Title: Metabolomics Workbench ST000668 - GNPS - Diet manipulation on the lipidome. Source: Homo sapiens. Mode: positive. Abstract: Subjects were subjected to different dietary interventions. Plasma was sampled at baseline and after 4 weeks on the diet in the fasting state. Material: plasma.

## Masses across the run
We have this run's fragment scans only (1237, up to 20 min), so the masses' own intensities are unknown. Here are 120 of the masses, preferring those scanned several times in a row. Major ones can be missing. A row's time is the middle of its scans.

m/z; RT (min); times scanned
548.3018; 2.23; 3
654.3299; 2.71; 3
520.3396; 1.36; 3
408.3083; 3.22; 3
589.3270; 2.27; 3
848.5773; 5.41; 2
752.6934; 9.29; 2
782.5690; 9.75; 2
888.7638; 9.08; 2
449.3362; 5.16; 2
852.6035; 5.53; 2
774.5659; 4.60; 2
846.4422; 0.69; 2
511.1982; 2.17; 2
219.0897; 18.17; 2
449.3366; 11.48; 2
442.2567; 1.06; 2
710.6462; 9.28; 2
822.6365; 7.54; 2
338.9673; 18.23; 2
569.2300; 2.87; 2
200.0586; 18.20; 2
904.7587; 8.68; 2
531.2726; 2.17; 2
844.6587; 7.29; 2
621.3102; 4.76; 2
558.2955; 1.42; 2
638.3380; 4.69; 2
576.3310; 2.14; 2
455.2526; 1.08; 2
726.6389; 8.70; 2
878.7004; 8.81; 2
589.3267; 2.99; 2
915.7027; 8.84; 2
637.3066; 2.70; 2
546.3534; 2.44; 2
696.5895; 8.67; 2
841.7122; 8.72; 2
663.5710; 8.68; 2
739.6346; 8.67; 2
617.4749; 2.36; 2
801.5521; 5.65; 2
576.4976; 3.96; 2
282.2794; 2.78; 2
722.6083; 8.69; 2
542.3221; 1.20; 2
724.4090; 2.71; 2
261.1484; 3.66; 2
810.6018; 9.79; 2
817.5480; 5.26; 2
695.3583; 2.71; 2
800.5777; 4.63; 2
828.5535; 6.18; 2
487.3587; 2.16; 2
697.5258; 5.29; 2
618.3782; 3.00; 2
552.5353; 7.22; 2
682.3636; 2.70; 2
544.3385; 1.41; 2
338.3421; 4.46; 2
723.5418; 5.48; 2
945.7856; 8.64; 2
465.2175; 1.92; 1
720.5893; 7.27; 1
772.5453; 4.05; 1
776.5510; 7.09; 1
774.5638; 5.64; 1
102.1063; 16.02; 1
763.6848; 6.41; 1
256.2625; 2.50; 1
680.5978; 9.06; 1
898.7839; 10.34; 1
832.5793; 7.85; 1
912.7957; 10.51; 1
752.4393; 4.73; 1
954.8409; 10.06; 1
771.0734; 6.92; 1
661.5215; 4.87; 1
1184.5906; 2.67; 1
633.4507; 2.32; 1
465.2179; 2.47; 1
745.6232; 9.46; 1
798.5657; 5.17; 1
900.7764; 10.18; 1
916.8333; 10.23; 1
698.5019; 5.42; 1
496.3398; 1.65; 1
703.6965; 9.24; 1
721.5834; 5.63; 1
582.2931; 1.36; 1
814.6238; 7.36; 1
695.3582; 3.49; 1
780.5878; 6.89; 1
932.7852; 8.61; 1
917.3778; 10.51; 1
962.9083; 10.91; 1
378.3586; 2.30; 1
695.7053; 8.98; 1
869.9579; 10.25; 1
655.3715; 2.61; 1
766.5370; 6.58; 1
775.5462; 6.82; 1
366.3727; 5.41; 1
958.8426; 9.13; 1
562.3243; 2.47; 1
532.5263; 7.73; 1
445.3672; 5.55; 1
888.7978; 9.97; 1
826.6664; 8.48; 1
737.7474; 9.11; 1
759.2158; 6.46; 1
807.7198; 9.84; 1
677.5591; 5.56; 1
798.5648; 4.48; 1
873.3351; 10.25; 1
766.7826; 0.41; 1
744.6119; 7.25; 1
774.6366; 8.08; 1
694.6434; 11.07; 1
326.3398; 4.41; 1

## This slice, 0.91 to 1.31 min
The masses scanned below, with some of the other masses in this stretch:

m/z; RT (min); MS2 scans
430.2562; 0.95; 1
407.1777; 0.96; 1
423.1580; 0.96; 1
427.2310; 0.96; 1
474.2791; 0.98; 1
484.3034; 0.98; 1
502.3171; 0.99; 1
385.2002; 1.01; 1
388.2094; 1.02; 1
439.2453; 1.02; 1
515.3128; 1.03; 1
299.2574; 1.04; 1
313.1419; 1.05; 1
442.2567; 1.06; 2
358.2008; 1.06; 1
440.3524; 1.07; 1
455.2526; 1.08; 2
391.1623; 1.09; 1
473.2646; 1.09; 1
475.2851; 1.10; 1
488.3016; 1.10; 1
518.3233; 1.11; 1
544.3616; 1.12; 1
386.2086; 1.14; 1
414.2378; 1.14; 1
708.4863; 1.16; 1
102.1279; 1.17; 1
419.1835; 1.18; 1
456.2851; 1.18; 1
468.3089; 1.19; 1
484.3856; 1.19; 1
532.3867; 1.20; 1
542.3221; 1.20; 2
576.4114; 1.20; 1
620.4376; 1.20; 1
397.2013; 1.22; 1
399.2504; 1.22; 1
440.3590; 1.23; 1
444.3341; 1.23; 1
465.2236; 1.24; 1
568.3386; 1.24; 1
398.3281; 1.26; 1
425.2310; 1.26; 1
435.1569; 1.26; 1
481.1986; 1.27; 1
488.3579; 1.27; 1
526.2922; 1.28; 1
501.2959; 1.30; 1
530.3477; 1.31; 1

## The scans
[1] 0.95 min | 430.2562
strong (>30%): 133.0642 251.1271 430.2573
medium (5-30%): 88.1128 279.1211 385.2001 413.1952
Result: Formula candidates: C25H36NO5+ 0.16. Mass differences fit C2H7N to 385.2001. By mass alone: 88.1128 C5H14N+.

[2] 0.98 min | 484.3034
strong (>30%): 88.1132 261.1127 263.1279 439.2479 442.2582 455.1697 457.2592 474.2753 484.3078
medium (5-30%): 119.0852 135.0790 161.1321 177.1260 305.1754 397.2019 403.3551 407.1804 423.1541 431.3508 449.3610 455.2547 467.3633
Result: Mass differences fit C3H6 to 442.2582. By mass alone: 161.1321 C12H17+, 119.0852 C9H11+.

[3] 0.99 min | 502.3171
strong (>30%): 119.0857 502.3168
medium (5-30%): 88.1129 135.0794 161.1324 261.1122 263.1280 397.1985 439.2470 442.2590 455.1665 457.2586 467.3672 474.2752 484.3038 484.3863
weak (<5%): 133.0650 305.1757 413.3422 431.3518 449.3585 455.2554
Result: Formula candidates: C29H44NO6+ 0.89. Assuming C29H44NO6+: fragment formulas: 484.3038 C29H42NO5+, 457.2586 C27H37O6+, 442.2590 C26H36NO5+, 439.2470 C27H35O5+, 305.1757 C18H25O4+, 263.1280 C15H19O4+, 261.1122 C15H17O4+, 161.1324 C12H17+, 135.0794 C9H11O+, 133.0650 C9H9O+, 119.0857 C9H11+, 88.1129 C5H14N+. Mass differences fit C2H7N to 457.2586.

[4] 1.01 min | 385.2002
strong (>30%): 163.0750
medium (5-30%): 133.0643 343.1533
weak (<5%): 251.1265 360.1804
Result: C23H29O5+; most likely C23H28O5 as [M+H]+. No structure assigned. This scan alone may not settle the call.
Fragment ions:
  133.0643: C9H9O+
  163.0750: C10H11O2+
  343.1533: C20H23O5+

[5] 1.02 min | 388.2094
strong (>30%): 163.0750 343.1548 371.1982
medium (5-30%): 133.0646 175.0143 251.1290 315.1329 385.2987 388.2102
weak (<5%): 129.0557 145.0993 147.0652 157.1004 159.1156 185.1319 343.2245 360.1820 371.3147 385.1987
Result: Ion formula probably C22H30NO5+. This scan alone may not settle the call.
Fragment ions:
  133.0646: C9H9O+
  163.0750: C10H11O2+
  251.1290: C14H19O4+
  343.1548: C20H23O5+
  388.2102: precursor

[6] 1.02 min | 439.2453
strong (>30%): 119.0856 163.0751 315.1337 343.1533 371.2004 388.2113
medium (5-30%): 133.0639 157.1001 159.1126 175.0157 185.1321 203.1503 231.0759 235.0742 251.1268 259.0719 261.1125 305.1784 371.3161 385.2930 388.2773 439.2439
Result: Ion formula probably C25H36NaO5+.
Fragment ions:
  119.0856: C9H11+
  133.0639: C9H9O+
  163.0751: C10H11O2+
  185.1321: C14H17+
  261.1125: C15H17O4+
  439.2439: precursor
Possible structures for C25H36O5 [M+Na]+ (probability):
  Caseamembrin f, C=CC(=C)CCC1(C)C(C)CC(O)C2(C=O)C(C=O)=CC(OC(=O)C(C)CC)CC12, p=0.32
  other, p=0.68

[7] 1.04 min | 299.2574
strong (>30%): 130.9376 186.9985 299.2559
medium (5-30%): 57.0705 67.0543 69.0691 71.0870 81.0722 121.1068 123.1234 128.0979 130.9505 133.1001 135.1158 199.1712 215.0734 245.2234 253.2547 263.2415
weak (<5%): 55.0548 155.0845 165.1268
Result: Ion formula probably C18H35O3+.

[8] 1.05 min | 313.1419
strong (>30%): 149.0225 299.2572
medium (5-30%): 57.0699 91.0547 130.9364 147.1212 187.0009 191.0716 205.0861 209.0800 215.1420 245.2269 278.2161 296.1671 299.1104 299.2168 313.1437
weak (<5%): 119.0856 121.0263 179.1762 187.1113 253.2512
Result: Ion formula probably C19H21O4+. Class: Benzene and substituted derivatives.
Fragment ions:
  57.0699: C4H9+
  91.0547: C7H7+
  119.0856: C9H11+
  149.0225: C8H5O3+
  187.1113: C13H15O+
  205.0861: C12H13O3+
  209.0800: C11H13O4+
  215.1420: C15H19O+
  313.1437: precursor
Possible structures for C19H20O4 [M+H]+ (probability):
  Benzyl butyl phthalate, CCCCOC(=O)c1ccccc1C(=O)OCc1ccccc1, p=0.10
  other, p=0.90

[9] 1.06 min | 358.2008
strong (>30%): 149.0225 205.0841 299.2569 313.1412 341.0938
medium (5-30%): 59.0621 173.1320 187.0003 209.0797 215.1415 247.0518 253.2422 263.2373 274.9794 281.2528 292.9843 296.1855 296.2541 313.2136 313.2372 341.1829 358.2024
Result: Ion formula probably C21H28NO4+.

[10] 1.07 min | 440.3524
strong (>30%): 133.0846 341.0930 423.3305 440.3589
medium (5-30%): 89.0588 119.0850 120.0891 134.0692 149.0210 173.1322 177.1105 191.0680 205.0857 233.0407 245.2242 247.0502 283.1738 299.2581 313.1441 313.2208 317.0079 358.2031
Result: By mass alone: 173.1322 C13H17+, 119.0850 C9H11+, 89.0588 C4H9O2+. Commonly read as 89.0588 (polyethylene glycol unit), though other structures fit.

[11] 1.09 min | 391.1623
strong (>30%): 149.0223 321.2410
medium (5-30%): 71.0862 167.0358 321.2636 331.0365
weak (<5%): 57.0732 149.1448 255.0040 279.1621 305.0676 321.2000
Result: C21H24N2NaO4+; most likely C21H24N2O4 as [M+Na]+. No structure assigned.
Fragment ions:
  71.0862: C5H11+
  149.0223: C8H5O3+
Possible structures for C21H24N2O4 [M+Na]+ (probability):
  Carmoterol, COc1ccc(CC(C)NCC(O)c2ccc(O)c3[nH]c(=O)ccc23)cc1, p=0.13
  other, p=0.87

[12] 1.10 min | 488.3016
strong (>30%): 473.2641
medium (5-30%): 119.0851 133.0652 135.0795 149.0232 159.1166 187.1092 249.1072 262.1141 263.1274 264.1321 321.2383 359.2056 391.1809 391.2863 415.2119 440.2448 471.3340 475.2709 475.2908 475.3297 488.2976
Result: Ion formula probably C28H42NO6+. The call may need more than this one scan. Much of the strong signal is not assigned to this ion.

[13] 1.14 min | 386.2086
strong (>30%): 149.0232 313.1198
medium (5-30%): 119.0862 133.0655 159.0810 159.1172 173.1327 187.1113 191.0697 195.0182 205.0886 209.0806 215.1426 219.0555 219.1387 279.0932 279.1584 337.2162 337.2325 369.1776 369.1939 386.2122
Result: Appears at about the same time as scan 11, and together they fit one molecule, C21H24N2O4, as [M+Na]+ there and [M+NH4]+ here. So this ion is probably C21H28N3O4+.
Fragment ions:
  119.0862: C9H11+
  133.0655: C9H9O+
  149.0232: C8H5O3+
  159.0810: C11H11O+
  159.1172: C12H15+
  173.1327: C13H17+
  187.1113: C13H15O+
  191.0697: C11H11O3+
  209.0806: C11H13O4+
  215.1426: C15H19O+
  219.1387: C14H19O2+
  279.1584: C16H23O4+
  313.1198: C17H17N2O4+

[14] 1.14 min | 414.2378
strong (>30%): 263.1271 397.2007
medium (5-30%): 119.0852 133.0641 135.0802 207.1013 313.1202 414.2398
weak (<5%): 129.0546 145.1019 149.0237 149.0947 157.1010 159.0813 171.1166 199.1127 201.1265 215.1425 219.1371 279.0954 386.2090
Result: Formula candidates: C23H32N3O4+ 0.24. By mass alone: 119.0852 C9H11+.

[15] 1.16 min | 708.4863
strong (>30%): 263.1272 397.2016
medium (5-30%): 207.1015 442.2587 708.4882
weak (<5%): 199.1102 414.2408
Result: Formula candidates: C43H66NO7+ 0.08.

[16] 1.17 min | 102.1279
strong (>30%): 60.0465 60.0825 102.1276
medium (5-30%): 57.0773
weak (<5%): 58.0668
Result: Ion formula probably C6H16N+. Much of the strong signal is not assigned to this ion.

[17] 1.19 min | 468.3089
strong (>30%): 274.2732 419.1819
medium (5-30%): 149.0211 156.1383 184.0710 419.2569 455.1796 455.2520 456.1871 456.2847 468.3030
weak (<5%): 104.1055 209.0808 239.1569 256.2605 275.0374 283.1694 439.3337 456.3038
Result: Ion formula probably C22H47NO7P+. Class: Glycerophospholipids.
Fragment ions:
  156.1383: C9H18NO+
  274.2732: C16H36NO2+
  419.2569: C21H40O6P+
  468.3030: precursor

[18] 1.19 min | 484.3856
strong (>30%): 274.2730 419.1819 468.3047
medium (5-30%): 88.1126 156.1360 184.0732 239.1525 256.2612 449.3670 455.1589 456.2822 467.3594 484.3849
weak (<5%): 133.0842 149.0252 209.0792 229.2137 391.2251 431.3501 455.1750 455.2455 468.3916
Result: Ion formula probably C24H54NO8+. This scan alone may not settle the call.
Fragment ions:
  274.2730: C16H36NO2+
  467.3594: C24H51O8+
  484.3849: precursor

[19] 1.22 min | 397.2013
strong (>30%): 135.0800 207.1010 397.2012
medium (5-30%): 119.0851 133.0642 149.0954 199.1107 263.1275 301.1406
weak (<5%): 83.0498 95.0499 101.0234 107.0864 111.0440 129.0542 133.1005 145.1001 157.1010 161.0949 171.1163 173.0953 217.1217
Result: Ion formula probably C24H29O5+. May be an in-source fragment.
Fragment ions:
  101.0234: C4H5O3+
  107.0864: C8H11+
  119.0851: C9H11+
  129.0542: C6H9O3+
  133.0642: C9H9O+
  133.1005: C10H13+
  135.0800: C9H11O+
  149.0954: C10H13O+
  157.1010: C12H13+
  171.1163: C13H15+
  173.0953: C12H13O+
  199.1107: C14H15O+
  207.1010: C12H15O3+
  217.1217: C14H17O2+
  263.1275: C15H19O4+
  397.2012: precursor

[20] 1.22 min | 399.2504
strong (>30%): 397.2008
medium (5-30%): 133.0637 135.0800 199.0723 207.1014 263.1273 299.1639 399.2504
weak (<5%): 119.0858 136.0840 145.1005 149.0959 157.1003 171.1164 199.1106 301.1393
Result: Ion formula probably C23H36NaO4+. This scan alone may not settle the call. Much of the strong signal is not assigned to this ion.

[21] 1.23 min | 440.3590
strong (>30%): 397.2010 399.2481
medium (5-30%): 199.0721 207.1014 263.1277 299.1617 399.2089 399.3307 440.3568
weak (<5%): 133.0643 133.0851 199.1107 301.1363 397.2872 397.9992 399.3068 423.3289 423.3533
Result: Ion formula C22H50NO7+; adduct and structure open. This scan alone may not settle the call. Much of the strong signal is not assigned to this ion.

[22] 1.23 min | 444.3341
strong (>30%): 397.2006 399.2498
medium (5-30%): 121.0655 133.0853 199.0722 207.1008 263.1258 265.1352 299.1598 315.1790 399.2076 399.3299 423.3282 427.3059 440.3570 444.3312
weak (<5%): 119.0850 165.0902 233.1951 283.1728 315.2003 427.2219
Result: Mass differences fit NH3 to 427.3059. By mass alone: 121.0655 C8H9O+.

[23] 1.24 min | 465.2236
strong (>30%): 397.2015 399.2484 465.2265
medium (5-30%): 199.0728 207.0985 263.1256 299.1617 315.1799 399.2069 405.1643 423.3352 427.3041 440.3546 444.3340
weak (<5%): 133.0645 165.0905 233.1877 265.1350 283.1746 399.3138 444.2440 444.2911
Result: Ion formula probably C26H34NaO6+. This scan alone may not settle the call.

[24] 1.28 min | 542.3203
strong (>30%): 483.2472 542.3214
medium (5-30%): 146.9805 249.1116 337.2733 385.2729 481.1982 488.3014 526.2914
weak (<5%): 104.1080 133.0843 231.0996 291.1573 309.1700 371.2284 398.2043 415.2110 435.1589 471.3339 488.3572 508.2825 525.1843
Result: A weak lead: LPC 18:2, C26H50NO7P, [M+Na]+.
Fragment ions:
  104.1080: C5H14NO+
  249.1116: C14H17O4+
  398.2043: C18H34NNaO5P+
  483.2472: C23H41NaO7P+
  526.2914: C25H46NNaO7P+
  542.3214: precursor

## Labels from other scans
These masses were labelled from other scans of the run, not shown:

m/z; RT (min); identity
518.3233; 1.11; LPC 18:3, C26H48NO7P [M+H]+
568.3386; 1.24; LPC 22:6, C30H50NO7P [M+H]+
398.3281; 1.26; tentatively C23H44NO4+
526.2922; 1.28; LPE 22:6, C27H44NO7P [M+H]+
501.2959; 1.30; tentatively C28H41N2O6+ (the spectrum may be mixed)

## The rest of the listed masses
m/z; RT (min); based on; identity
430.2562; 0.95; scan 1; no label
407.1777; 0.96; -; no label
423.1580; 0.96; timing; probably [M+K]+ of the molecule that gives 385.2002 (C23H28O5)
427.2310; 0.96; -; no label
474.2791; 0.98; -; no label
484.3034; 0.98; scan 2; no label
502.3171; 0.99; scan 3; no label
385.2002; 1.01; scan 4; probably C23H28O5 [M+H]+
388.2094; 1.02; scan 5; tentatively C22H30NO5+
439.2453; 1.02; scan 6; tentatively C25H36NaO5+
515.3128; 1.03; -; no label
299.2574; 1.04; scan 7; tentatively C18H35O3+
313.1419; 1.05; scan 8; tentatively C19H21O4+
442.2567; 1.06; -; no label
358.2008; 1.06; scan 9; tentatively C21H28NO4+
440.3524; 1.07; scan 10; no label
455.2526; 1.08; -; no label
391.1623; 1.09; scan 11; probably C21H24N2O4 [M+Na]+
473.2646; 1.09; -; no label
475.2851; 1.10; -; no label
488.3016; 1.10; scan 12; tentatively C28H42NO6+ (the spectrum may be mixed)
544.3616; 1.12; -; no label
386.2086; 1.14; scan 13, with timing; probably [M+NH4]+ of the molecule that gives 391.1623 (C21H24N2O4)
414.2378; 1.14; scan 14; no label
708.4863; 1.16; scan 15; no label
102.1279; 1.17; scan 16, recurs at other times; tentatively C6H16N+ (the spectrum may be mixed) (perhaps background, or a peak's tail)
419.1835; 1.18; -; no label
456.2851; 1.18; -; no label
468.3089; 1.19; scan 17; tentatively C22H47NO7P+
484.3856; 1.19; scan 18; tentatively C24H54NO8+
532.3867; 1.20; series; likely a PEG-type polymer or detergent, in a series 44.026 Da apart in neutral mass
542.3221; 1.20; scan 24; tentatively LPC 18:2, C26H50NO7P [M+Na]+
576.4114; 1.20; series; likely a PEG-type polymer or detergent, in a series 44.026 Da apart in neutral mass
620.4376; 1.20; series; likely a PEG-type polymer or detergent, in a series 44.026 Da apart in neutral mass
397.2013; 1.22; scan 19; tentatively C24H29O5+
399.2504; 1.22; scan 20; tentatively C23H36NaO4+ (the spectrum may be mixed)
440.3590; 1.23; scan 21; probably C22H50NO7+ (the spectrum may be mixed)
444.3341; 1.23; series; likely a PEG-type polymer or detergent, in a series 44.026 Da apart in neutral mass
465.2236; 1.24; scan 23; tentatively C26H34NaO6+
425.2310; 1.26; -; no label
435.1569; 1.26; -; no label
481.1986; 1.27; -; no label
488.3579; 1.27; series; likely a PEG-type polymer or detergent, in a series 44.026 Da apart in neutral mass
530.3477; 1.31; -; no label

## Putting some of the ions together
- At 1.01 min, 2 masses probably come from one molecule, C23H28O5: 385.2002 [M+H]+ and 423.1580 [M+K]+.
- At 1.09 min, 2 masses probably come from one molecule, C21H24N2O4: 391.1623 [M+Na]+ and 386.2086 [M+NH4]+.